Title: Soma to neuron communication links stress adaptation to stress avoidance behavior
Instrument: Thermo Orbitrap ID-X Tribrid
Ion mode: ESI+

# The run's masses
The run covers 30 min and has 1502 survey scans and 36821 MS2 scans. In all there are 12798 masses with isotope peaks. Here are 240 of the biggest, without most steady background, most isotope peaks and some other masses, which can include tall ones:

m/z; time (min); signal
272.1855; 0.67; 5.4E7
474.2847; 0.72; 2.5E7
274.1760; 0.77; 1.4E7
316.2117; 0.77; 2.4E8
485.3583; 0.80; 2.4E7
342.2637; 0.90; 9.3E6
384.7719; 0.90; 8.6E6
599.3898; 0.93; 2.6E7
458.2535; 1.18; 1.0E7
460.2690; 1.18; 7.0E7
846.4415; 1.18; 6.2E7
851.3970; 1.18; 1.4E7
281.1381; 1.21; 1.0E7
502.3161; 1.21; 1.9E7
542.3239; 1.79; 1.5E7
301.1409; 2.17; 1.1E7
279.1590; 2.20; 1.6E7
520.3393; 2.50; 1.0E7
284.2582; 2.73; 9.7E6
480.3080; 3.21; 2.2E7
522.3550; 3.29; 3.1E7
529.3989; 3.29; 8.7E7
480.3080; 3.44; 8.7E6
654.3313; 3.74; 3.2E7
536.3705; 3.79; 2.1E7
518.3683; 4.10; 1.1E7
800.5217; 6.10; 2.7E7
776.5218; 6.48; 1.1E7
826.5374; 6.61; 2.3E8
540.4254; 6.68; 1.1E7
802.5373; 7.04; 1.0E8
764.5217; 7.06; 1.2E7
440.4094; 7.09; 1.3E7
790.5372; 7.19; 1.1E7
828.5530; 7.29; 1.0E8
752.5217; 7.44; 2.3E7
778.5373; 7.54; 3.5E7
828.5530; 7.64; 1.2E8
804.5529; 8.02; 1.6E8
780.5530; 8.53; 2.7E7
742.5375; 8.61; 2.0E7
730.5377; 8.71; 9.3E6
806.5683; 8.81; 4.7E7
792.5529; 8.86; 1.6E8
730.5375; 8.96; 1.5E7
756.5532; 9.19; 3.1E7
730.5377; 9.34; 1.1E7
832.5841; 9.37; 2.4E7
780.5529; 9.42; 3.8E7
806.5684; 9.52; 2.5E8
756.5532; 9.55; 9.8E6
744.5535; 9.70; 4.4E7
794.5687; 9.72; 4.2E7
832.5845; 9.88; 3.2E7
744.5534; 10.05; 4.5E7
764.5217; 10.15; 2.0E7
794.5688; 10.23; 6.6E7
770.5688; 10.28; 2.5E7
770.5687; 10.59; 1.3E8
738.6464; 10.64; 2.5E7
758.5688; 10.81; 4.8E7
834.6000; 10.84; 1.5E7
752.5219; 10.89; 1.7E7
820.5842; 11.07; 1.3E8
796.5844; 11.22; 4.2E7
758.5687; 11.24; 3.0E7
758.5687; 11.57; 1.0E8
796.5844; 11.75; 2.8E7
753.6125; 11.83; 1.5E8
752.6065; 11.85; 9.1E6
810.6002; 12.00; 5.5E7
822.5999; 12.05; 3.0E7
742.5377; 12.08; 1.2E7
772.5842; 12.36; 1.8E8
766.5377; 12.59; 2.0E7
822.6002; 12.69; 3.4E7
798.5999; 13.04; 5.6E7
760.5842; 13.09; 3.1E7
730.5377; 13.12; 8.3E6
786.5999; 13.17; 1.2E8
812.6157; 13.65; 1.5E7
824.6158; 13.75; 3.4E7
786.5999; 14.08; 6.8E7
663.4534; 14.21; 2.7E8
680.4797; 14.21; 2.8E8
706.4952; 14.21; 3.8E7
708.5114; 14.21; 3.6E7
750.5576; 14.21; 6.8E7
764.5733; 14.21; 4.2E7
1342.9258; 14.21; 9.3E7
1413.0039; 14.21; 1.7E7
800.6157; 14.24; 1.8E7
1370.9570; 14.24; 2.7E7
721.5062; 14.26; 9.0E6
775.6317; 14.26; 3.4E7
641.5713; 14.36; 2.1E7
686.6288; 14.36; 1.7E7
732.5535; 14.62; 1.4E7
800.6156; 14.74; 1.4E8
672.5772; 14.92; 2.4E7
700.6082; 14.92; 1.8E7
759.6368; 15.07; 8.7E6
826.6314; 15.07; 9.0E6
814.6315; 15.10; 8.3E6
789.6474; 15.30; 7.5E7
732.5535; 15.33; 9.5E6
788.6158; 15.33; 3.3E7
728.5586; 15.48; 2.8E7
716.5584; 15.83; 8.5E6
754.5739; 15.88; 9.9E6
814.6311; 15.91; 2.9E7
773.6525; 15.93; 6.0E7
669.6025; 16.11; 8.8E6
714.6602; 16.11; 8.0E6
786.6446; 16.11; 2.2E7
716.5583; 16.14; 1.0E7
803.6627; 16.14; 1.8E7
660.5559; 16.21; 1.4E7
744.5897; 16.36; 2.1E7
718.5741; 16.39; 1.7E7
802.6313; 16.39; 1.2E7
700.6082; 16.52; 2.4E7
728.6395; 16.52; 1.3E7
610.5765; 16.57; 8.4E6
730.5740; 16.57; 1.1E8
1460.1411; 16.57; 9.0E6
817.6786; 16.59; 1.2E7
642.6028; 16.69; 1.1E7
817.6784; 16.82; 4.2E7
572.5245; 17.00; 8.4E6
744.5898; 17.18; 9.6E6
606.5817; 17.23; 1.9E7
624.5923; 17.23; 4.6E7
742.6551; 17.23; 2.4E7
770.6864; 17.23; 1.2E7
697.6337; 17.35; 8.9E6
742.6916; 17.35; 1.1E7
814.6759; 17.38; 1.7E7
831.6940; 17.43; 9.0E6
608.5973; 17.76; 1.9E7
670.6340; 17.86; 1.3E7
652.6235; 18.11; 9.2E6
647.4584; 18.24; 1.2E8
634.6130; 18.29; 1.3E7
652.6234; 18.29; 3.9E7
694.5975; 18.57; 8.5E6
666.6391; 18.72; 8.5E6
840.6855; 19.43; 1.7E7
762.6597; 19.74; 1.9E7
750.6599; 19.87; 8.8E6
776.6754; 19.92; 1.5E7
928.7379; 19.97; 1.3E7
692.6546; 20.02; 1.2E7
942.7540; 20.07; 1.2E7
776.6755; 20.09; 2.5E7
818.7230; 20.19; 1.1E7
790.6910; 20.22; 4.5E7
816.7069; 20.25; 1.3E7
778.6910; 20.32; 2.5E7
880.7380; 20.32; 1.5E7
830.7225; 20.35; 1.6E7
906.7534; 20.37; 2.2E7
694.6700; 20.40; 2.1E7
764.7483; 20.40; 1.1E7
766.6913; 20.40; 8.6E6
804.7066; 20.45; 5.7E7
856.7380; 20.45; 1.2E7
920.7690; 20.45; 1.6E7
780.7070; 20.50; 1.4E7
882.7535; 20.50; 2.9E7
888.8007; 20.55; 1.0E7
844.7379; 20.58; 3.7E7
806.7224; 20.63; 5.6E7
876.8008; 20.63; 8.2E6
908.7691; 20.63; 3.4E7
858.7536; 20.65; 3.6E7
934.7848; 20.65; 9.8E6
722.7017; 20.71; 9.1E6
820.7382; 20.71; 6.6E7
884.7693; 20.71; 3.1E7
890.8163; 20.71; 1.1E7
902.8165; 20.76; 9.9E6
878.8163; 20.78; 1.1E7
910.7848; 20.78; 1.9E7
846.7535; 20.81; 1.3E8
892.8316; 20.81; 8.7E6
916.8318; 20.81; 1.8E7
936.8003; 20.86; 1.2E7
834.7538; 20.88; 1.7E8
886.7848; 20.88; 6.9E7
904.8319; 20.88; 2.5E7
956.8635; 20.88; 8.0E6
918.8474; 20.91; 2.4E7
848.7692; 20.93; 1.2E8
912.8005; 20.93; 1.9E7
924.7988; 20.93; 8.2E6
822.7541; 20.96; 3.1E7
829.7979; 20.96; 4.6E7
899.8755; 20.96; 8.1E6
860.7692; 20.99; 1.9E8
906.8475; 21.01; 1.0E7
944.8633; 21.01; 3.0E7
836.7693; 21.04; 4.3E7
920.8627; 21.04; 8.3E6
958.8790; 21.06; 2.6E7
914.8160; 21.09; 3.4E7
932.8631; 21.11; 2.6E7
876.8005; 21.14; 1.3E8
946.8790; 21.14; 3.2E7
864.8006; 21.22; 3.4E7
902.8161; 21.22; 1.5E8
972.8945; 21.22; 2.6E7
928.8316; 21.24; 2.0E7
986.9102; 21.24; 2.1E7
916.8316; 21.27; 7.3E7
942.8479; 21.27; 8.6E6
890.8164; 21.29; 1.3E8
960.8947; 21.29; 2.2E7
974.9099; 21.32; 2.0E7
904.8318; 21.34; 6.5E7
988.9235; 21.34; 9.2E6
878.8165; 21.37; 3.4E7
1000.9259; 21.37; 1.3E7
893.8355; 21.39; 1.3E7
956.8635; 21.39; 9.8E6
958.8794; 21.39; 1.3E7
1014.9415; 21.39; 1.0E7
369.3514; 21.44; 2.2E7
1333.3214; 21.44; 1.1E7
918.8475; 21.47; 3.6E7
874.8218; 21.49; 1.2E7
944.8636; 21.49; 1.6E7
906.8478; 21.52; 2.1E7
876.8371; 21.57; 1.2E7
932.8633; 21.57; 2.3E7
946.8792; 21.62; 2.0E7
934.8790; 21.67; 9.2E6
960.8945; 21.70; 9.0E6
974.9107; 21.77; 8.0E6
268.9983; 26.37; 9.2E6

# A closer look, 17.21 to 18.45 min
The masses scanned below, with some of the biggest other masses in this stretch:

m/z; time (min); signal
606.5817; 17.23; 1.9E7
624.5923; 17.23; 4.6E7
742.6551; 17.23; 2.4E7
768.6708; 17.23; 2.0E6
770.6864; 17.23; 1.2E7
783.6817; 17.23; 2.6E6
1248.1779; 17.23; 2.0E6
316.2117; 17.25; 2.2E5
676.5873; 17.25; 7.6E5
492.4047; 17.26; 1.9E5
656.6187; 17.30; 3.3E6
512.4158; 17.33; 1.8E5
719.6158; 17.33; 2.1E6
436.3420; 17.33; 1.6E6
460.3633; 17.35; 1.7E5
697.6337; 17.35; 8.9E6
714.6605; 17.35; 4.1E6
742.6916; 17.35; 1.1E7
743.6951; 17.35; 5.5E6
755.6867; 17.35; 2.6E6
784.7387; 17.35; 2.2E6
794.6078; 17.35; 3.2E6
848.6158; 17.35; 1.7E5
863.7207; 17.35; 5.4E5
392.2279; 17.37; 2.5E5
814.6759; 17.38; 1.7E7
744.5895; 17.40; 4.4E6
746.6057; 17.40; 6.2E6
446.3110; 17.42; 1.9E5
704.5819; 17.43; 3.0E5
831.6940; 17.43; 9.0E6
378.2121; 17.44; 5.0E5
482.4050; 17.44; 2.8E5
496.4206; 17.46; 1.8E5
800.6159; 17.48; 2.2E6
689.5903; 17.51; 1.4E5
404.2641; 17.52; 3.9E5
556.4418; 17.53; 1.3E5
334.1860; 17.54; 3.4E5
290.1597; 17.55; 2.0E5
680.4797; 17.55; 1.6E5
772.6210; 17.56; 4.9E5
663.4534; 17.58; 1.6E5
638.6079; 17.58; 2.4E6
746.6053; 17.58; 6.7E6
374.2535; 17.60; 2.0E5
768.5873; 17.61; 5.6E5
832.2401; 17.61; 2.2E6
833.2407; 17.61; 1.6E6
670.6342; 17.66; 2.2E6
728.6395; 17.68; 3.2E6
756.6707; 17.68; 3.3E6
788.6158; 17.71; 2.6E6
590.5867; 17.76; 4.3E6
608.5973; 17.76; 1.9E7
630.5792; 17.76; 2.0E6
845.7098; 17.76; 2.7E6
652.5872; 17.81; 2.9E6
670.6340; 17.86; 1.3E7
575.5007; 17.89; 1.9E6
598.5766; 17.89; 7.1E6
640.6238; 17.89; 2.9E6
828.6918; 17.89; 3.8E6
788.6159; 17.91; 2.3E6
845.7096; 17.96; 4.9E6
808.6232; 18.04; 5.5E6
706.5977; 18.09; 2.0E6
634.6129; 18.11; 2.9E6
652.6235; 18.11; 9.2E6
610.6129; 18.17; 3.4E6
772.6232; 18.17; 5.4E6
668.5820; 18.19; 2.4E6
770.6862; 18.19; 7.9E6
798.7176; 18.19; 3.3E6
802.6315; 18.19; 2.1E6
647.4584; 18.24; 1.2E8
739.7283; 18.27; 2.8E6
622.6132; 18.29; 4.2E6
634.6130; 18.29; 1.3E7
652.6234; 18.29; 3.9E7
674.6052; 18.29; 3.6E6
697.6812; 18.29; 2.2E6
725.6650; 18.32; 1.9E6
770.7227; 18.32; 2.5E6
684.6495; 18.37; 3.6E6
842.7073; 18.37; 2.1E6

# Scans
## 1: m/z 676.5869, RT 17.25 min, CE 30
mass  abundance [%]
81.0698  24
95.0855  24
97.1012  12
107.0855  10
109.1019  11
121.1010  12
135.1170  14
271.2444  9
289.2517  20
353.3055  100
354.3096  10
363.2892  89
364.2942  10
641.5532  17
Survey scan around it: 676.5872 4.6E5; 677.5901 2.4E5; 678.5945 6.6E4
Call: The ion is C42H78NO5+. Confidence 1.00.
Fragment ions:
  363.2892 C23H39O3+
  289.2517 C20H33O+
  135.1170 C10H15+
  121.1010 C9H13+
  109.1019 C8H13+
  107.0855 C8H11+
  97.1012 C7H13+
  95.0855 C7H11+
  81.0698 C6H9+

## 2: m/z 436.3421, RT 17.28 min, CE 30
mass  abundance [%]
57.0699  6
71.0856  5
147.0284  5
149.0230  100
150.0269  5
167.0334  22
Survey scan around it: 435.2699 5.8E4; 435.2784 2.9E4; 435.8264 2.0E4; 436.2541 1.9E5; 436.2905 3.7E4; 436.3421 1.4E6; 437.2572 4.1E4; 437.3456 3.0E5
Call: Ion C26H46NO4+, likely [M+NH4]+ of C26H42O4; structure open. Confidence 0.93. Class: Benzene and substituted derivatives.
Fragment ions:
  167.0334 C8H7O4+
  149.0230 C8H5O3+
  71.0856 C5H11+
  57.0699 C4H9+
Ranked candidates for C26H42O4 [M+NH4]+:
  Dinonyl phthalate, CCCCCCCCCOC(=O)c1ccccc1C(=O)OCCCCCCCCC 0.11
  Octyl decyl phthalate, CCCCCCCCCCOC(=O)c1ccccc1C(=O)OCCCCCCCC 0.05
  1-O-heptyl 2-O-undecyl benzene-1,2-dicarboxylate, CCCCCCCCCCCOC(=O)c1ccccc1C(=O)OCCCCCCC 0.04
  bis(2-ethylheptyl) benzene-1,2-dicarboxylate, CCCCCC(CC)COC(=O)c1ccccc1C(=O)OCC(CC)CCCCC 0.03
  none of these 0.77

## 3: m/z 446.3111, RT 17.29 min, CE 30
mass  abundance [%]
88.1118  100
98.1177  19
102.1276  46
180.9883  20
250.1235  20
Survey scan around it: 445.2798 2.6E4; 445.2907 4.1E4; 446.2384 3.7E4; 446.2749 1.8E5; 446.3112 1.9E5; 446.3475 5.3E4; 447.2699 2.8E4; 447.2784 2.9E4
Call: Fragments with one fitting formula: 102.1276 C6H16N+, 88.1118 C5H14N+. Candidate ion formulas, none certain: C23H44NO7+, score 0.42. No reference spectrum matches. The spectrum may be mixed.

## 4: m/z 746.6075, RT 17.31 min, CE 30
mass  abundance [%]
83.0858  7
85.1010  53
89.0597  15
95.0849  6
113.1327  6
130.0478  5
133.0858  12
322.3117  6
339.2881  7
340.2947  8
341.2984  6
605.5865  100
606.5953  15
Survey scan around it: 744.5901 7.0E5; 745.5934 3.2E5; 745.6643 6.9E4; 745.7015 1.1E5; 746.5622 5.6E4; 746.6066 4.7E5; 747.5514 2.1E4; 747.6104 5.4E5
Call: Mass differences fit C2H8NO4P to 605.5865. Fragments with one fitting formula: 133.0858 C6H13O3+, 113.1327 C8H17+, 95.0849 C7H11+, 89.0597 C4H9O2+, 85.1010 C6H13+, 83.0858 C6H11+. No confident formula. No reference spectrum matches.

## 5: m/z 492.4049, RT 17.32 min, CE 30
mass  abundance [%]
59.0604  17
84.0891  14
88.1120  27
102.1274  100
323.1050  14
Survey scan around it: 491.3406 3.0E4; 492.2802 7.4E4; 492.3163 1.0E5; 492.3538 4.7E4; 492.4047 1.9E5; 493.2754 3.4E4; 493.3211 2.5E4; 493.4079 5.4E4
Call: Tentative composition C30H54NO4+. This scan alone may not settle the call. Confidence 0.76. The spectrum may be mixed.
Fragment ions:
  102.1274 C6H16N+
  88.1120 C5H14N+

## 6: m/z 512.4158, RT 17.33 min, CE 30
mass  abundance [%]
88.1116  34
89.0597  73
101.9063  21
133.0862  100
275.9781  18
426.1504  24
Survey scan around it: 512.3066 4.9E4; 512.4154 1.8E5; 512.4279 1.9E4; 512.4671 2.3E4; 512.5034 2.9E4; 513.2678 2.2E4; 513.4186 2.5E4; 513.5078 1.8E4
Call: Tentative composition C26H58NO8+. Confidence 0.75.
Fragment ions:
  133.0862 C6H13O3+
  89.0597 C4H9O2+

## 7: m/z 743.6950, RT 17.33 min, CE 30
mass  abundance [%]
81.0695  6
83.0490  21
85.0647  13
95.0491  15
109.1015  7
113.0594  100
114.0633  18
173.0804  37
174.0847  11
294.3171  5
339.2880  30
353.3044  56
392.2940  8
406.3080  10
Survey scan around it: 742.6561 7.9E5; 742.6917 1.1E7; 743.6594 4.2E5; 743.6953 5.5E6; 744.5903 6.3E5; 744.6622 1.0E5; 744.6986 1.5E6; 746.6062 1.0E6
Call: Fragments with one fitting formula: 173.0804 C8H13O4+, 113.0594 C6H9O2+, 95.0491 C6H7O+, 85.0647 C5H9O+, 83.0490 C5H7O+, 81.0695 C6H9+. No confident formula. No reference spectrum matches.

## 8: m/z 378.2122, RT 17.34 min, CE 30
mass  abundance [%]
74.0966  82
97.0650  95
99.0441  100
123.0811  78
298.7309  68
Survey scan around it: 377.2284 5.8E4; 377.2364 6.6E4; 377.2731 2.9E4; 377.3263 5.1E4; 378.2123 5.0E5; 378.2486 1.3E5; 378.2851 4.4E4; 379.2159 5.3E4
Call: The ion is C17H32NO8+. This scan alone may not settle the call. Confidence 0.94.
Fragment ions:
  123.0811 C8H11O+
  99.0441 C5H7O2+
  97.0650 C6H9O+

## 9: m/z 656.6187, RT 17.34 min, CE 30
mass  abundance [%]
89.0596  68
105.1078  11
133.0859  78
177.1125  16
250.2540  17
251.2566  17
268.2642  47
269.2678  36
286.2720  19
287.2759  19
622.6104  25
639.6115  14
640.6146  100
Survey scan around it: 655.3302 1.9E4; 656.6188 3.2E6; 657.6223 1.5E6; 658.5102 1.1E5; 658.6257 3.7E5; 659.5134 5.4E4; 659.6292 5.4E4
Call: Tentative composition C40H82NO5+.

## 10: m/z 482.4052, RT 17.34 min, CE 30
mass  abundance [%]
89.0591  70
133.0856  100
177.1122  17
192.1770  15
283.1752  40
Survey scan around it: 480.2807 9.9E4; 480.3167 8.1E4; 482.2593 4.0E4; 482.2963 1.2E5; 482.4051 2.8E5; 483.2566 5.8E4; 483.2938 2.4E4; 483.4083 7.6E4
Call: [M+NH4]+ of C25H52O7; a weak lead is CCCCCCCCCCCCCOCCOCCOCCOCCOCCOCCO or something close to it. Confidence 0.52.
Fragment ions:
  283.1752 C12H27O7+
Ranked candidates for C25H52O7 [M+NH4]+:
  CCCCCCCCCCCCCOCCOCCOCCOCCOCCOCCO 0.45
  none of these 0.55

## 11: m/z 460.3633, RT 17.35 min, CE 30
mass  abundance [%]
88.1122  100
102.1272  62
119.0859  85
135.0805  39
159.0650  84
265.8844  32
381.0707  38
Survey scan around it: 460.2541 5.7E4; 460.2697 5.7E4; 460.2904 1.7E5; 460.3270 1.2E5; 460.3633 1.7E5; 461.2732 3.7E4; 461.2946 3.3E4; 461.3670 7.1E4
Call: The ion is C25H50NO6+. This scan alone may not settle the call. Confidence 0.95. The spectrum may be mixed.
Fragment ions:
  159.0650 C7H11O4+
  135.0805 C9H11O+
  119.0859 C9H11+

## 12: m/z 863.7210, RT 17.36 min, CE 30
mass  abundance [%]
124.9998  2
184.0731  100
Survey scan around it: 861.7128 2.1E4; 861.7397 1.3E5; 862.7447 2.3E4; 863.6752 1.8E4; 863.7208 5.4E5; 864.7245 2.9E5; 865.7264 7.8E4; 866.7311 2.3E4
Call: Tentative composition C48H100N2O8P+. Confidence 0.66.
Fragment ions:
  184.0731 C5H15NO4P+

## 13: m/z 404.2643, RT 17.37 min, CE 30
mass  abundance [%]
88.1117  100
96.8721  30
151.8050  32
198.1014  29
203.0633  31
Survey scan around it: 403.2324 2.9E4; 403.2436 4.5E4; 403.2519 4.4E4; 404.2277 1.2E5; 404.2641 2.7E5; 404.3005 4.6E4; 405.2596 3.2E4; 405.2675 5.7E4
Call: Tentative composition C20H38NO7+. Another ion of the same compound would help confirm this. Some main peaks are unassigned, so the spectrum may be mixed.

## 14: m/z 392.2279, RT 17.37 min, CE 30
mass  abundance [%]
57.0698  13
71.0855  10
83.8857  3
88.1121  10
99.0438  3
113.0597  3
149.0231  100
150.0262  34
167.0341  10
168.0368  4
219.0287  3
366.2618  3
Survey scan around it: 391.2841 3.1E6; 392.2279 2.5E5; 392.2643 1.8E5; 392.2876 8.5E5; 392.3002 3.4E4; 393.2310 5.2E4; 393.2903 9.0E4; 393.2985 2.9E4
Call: Tentative composition C18H34NO8+. Another ion of the same compound would help confirm this. Confidence 0.64. The spectrum may be mixed.
Fragment ions:
  167.0341 C8H7O4+
  149.0231 C8H5O3+
  88.1121 C5H14N+
  71.0855 C5H11+
  57.0698 C4H9+

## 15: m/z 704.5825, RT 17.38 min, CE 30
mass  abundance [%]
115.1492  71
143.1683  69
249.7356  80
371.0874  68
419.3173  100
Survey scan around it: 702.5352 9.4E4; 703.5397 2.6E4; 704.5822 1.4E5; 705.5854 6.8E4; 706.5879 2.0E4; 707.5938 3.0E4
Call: Tentative composition C43H78NO6+. This scan alone may not settle the call.

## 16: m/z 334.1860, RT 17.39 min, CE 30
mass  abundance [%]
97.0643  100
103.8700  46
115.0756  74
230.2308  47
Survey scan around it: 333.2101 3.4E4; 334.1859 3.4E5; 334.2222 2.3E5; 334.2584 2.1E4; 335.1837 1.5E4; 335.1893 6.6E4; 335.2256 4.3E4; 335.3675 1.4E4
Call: Tentative composition C15H28NO7+. This scan alone may not settle the call. Confidence 0.88.
Fragment ions:
  115.0756 C6H11O2+
  97.0643 C6H9O+

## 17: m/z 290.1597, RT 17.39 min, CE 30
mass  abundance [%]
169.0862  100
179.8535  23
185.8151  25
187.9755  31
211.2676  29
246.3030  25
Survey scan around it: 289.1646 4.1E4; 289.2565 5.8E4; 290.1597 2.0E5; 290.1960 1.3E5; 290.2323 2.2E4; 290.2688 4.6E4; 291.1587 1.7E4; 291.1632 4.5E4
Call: The ion is C13H24NO6+. This scan alone may not settle the call.

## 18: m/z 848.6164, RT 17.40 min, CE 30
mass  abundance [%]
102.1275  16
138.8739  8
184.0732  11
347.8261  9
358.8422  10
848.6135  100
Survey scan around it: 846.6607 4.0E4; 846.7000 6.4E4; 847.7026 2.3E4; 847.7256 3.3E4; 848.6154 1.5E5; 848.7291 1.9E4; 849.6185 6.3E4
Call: Tentative composition C49H87NO8P+.

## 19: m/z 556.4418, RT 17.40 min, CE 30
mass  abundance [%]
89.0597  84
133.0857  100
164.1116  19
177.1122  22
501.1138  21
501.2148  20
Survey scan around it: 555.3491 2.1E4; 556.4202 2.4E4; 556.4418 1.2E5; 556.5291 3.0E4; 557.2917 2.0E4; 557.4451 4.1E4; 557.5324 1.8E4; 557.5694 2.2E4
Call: [M+NH4]+ of C28H58O9; a weak lead is Octaethylene glycol monododecyl ether, CCCCCCCCCCCCOCCOCCOCCOCCOCCOCCOCCOCCO or something close to it. Confidence 0.52.
Fragment ions:
  177.1122 C8H17O4+
  133.0857 C6H13O3+
  89.0597 C4H9O2+
Ranked candidates for C28H58O9 [M+NH4]+:
  Octaethylene glycol monododecyl ether, CCCCCCCCCCCCOCCOCCOCCOCCOCCOCCOCCOCCO 0.44
  none of these 0.56

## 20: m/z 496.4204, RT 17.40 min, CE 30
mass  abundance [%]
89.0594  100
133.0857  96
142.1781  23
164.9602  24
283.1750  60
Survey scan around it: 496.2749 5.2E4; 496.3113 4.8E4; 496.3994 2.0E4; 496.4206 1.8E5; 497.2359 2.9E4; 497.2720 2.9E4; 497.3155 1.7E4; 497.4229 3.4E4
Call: Ion C26H58NO7+, likely [M+NH4]+ of C26H54O7; structure open. Confidence 0.71.
Fragment ions:
  283.1750 C12H27O7+
Ranked candidates for C26H54O7 [M+NH4]+:
  3,6,9,12,15,18-Hexaoxadotriacontan-1-ol, CCCCCCCCCCCCCCOCCOCCOCCOCCOCCOCCO 0.26
  none of these 0.74

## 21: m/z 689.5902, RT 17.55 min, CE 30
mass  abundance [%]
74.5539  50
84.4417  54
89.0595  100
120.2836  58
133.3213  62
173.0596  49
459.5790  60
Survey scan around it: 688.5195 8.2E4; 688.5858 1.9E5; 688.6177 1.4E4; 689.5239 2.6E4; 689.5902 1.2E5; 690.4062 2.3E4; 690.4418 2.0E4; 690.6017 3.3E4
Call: The ion is C43H78NO5+. The selected precursor is its M+1 isotope peak.

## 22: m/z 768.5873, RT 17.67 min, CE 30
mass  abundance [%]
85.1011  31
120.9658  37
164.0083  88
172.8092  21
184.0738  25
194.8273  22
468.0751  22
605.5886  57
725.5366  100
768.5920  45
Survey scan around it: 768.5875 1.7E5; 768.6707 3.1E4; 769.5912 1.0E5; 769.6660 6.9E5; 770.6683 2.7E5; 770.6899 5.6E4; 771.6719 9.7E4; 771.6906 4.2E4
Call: The ion is C42H84NNaO7P+. Another ion of the same compound would help confirm this.

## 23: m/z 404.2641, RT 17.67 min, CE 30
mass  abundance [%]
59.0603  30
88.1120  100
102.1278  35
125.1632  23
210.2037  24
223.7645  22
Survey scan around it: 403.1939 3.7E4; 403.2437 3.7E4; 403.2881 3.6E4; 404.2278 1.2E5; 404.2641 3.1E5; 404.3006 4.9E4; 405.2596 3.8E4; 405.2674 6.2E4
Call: Tentative composition C20H38NO7+. Another ion of the same compound would help confirm this. Confidence 0.57.
Fragment ions:
  102.1278 C6H16N+
  88.1120 C5H14N+

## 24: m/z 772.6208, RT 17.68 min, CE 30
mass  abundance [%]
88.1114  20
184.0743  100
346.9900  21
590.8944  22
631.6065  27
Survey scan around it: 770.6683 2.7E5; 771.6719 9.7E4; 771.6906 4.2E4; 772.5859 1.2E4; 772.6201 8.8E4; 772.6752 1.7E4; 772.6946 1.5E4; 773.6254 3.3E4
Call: Tentative composition C44H87NO7P+.

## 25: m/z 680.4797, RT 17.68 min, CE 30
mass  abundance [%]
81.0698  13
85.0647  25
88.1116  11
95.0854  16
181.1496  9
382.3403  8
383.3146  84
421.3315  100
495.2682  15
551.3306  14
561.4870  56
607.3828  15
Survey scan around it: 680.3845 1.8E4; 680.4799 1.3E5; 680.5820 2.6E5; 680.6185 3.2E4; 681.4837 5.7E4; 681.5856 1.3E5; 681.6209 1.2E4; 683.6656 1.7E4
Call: Tentative composition C42H67NO4P+. This scan alone may not settle the call. The spectrum may be mixed.

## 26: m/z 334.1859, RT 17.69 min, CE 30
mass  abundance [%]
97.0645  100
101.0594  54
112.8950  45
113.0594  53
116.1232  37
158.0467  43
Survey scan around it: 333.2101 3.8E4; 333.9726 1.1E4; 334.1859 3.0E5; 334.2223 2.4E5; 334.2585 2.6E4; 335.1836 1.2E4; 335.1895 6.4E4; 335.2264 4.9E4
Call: Tentative composition C15H28NO7+. This scan alone may not settle the call. Confidence 0.89.
Fragment ions:
  113.0594 C6H9O2+
  101.0594 C5H9O2+
  97.0645 C6H9O+

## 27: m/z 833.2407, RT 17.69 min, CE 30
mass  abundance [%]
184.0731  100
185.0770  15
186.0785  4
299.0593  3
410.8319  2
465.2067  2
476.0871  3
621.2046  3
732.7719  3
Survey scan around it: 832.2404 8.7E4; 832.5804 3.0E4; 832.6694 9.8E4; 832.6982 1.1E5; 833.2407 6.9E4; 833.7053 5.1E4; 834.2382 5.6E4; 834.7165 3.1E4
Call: Likely siloxane background ion. This scan alone may not settle the call. Confidence 0.93. The spectrum may be mixed.

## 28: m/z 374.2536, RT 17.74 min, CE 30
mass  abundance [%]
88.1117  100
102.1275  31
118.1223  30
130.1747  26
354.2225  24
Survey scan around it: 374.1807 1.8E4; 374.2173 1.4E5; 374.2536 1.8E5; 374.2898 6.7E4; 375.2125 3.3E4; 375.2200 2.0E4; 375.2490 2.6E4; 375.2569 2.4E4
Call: Tentative composition C19H36NO6+. This scan alone may not settle the call. Confidence 0.87. The spectrum may be mixed.
Fragment ions:
  118.1223 C6H16NO+
  102.1275 C6H16N+
  88.1117 C5H14N+

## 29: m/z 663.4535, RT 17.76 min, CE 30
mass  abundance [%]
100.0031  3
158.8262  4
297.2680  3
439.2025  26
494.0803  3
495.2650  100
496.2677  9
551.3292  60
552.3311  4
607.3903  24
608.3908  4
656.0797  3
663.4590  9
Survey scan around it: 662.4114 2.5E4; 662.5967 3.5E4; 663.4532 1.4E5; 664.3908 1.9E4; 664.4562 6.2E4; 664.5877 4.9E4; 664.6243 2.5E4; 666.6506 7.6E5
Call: [M+H]+ of C42H63O4P, probably Tris(2,4-di-tert-butylphenyl)phosphate, CC(C)(C)c1ccc(OP(=O)(Oc2ccc(C(C)(C)C)cc2C(C)(C)C)Oc2ccc(C(C)(C)C)cc2C(C)(C)C)c(C(C)(C)C)c1. Confidence 0.82.
Fragment ions:
  663.4590 C42H64O4P+ (precursor)
  607.3903 C38H56O4P+ loss of C4H8
  495.2650 C30H40O4P+
  439.2025 C26H32O4P+
Ranked candidates for C42H63O4P [M+H]+:
  Tris(2,4-di-tert-butylphenyl)phosphate, CC(C)(C)c1ccc(OP(=O)(Oc2ccc(C(C)(C)C)cc2C(C)(C)C)Oc2ccc(C(C)(C)C)cc2C(C)(C)C)c(C(C)(C)C)c1 0.82
  none of these 0.18

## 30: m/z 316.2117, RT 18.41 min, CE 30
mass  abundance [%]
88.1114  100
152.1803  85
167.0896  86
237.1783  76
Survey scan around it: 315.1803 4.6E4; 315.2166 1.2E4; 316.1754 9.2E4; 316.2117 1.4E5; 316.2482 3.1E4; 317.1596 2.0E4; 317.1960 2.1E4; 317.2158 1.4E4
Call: Tentative composition C16H30NO5+. This scan alone may not settle the call. Some main peaks are unassigned, so the spectrum may be mixed.

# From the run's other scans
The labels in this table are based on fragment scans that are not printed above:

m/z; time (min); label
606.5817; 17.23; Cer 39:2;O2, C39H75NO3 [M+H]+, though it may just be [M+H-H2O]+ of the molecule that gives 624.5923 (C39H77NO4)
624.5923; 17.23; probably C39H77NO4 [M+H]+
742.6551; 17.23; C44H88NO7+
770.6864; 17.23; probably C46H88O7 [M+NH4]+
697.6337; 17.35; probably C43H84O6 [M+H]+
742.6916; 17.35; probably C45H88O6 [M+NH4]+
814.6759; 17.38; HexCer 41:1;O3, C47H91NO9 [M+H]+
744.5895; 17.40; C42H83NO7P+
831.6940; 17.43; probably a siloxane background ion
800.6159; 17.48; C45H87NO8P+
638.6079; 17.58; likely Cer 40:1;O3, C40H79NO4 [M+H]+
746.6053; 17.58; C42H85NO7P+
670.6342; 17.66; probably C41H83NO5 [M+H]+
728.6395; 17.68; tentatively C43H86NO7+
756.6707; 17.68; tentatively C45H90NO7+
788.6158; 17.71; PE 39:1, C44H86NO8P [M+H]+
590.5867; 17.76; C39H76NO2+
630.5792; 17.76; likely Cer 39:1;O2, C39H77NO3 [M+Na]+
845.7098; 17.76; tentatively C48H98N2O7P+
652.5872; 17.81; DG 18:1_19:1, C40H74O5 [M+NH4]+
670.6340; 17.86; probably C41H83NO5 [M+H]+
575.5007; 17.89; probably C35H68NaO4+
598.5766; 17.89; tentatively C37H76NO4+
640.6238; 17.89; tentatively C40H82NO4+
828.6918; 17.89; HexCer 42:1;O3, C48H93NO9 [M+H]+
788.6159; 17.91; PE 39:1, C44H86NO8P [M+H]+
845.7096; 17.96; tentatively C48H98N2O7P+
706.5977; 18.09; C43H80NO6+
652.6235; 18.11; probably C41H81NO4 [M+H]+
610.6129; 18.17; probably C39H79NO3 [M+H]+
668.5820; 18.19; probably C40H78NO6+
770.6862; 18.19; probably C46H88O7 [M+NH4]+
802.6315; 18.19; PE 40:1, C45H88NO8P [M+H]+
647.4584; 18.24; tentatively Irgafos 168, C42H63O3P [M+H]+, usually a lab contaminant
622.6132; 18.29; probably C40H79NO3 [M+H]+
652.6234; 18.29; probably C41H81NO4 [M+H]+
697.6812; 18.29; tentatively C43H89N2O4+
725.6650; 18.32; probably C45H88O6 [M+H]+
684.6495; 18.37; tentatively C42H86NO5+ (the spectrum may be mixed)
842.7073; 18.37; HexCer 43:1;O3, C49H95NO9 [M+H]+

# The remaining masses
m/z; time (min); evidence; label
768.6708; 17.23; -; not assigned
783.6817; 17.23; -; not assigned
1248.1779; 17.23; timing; probably [2M+H]+ of the molecule that gives 624.5923 (C39H77NO4)
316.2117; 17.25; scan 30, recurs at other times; tentatively C16H30NO5+ (the spectrum may be mixed) (perhaps background, or a peak's tail)
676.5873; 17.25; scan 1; C42H78NO5+
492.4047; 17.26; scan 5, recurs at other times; tentatively C30H54NO4+ (the spectrum may be mixed) (perhaps background, or a peak's tail)
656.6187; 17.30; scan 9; tentatively C40H82NO5+
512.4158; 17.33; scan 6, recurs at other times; tentatively C26H58NO8+ (perhaps background, or a peak's tail)
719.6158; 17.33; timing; probably [M+Na]+ of the molecule that gives 697.6337 (C43H84O6)
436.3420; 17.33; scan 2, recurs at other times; probably C26H42O4 [M+NH4]+ (perhaps background, or a peak's tail)
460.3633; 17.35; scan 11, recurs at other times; probably C25H50NO6+ (the spectrum may be mixed) (perhaps background, or a peak's tail)
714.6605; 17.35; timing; probably [M+NH4]+ of the molecule that gives 697.6337 (C43H84O6)
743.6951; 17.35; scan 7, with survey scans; probably an isotope peak of 742.6916
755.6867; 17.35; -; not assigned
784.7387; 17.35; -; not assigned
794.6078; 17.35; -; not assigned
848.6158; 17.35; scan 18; tentatively C49H87NO8P+
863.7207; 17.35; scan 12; tentatively C48H100N2O8P+
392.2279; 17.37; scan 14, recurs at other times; tentatively C18H34NO8+ (the spectrum may be mixed) (perhaps background, or a peak's tail)
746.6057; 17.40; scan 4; not assigned
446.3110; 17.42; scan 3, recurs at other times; not assigned (perhaps background, or a peak's tail)
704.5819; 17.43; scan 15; tentatively C43H78NO6+
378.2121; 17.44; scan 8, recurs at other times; probably C17H32NO8+ (perhaps background, or a peak's tail)
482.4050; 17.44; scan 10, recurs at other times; tentatively CCCCCCCCCCCCCOCCOCCOCCOCCOCCOCCO or an isomer, C25H52O7 [M+NH4]+, usually a lab contaminant (perhaps background, or a peak's tail)
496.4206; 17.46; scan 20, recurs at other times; probably C26H54O7 [M+NH4]+ (perhaps background, or a peak's tail)
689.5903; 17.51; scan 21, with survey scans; probably an isotope peak of 686.5925
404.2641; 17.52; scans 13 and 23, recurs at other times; tentatively C20H38NO7+ (the spectrum may be mixed) (perhaps background, or a peak's tail)
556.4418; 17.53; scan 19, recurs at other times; tentatively Octaethylene glycol monododecyl ether or an isomer, C28H58O9 [M+NH4]+, usually a lab contaminant (perhaps background, or a peak's tail)
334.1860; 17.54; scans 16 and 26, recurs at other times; tentatively C15H28NO7+ (perhaps background, or a peak's tail)
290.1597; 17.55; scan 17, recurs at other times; probably C13H24NO6+ (perhaps background, or a peak's tail)
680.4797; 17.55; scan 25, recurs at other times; tentatively C42H67NO4P+ (the spectrum may be mixed) (perhaps background, or a peak's tail)
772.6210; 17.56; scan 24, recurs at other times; tentatively C44H87NO7P+ (perhaps background, or a peak's tail)
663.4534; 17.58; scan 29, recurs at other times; likely Tris(2,4-di-tert-butylphenyl)phosphate, C42H63O4P [M+H]+, usually a lab contaminant (perhaps background, or a peak's tail)
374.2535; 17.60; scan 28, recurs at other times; tentatively C19H36NO6+ (the spectrum may be mixed) (perhaps background, or a peak's tail)
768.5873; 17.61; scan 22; probably C42H84NNaO7P+
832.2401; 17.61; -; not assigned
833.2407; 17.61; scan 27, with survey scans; probably an isotope peak of 832.2401
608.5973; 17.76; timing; probably [M+H]+ of the molecule that gives 630.5792 (likely Cer 39:1;O2)
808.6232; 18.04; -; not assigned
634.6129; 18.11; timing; probably [M+H-H2O]+ of the molecule that gives 652.6235 (C41H81NO4)
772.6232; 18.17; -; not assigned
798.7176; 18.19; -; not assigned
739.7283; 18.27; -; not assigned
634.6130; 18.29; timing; probably [M+H-H2O]+ of the molecule that gives 652.6234 (C41H81NO4)
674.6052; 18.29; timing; probably [M+Na]+ of the molecule that gives 652.6234 (C41H81NO4)
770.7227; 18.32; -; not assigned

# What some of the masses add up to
- At 17.23 min, 2 masses probably come from one molecule, C39H77NO4: 624.5923 [M+H]+ and 1248.1779 [2M+H]+.
- At 17.35 min, 3 masses probably come from one molecule, C43H84O6: 697.6337 [M+H]+, 719.6158 [M+Na]+ and 714.6605 [M+NH4]+.
- At 17.76 min, 2 masses probably come from one molecule, likely Cer 39:1;O2 (C39H77NO3): 630.5792 [M+Na]+ and 608.5973 [M+H]+.
- At 18.11 min, 2 masses probably come from one molecule, C41H81NO4: 652.6235 [M+H]+ and 634.6129 [M+H-H2O]+.
- At 18.29 min, 3 masses probably come from one molecule, C41H81NO4: 652.6234 [M+H]+, 674.6052 [M+Na]+ and 634.6130 [M+H-H2O]+.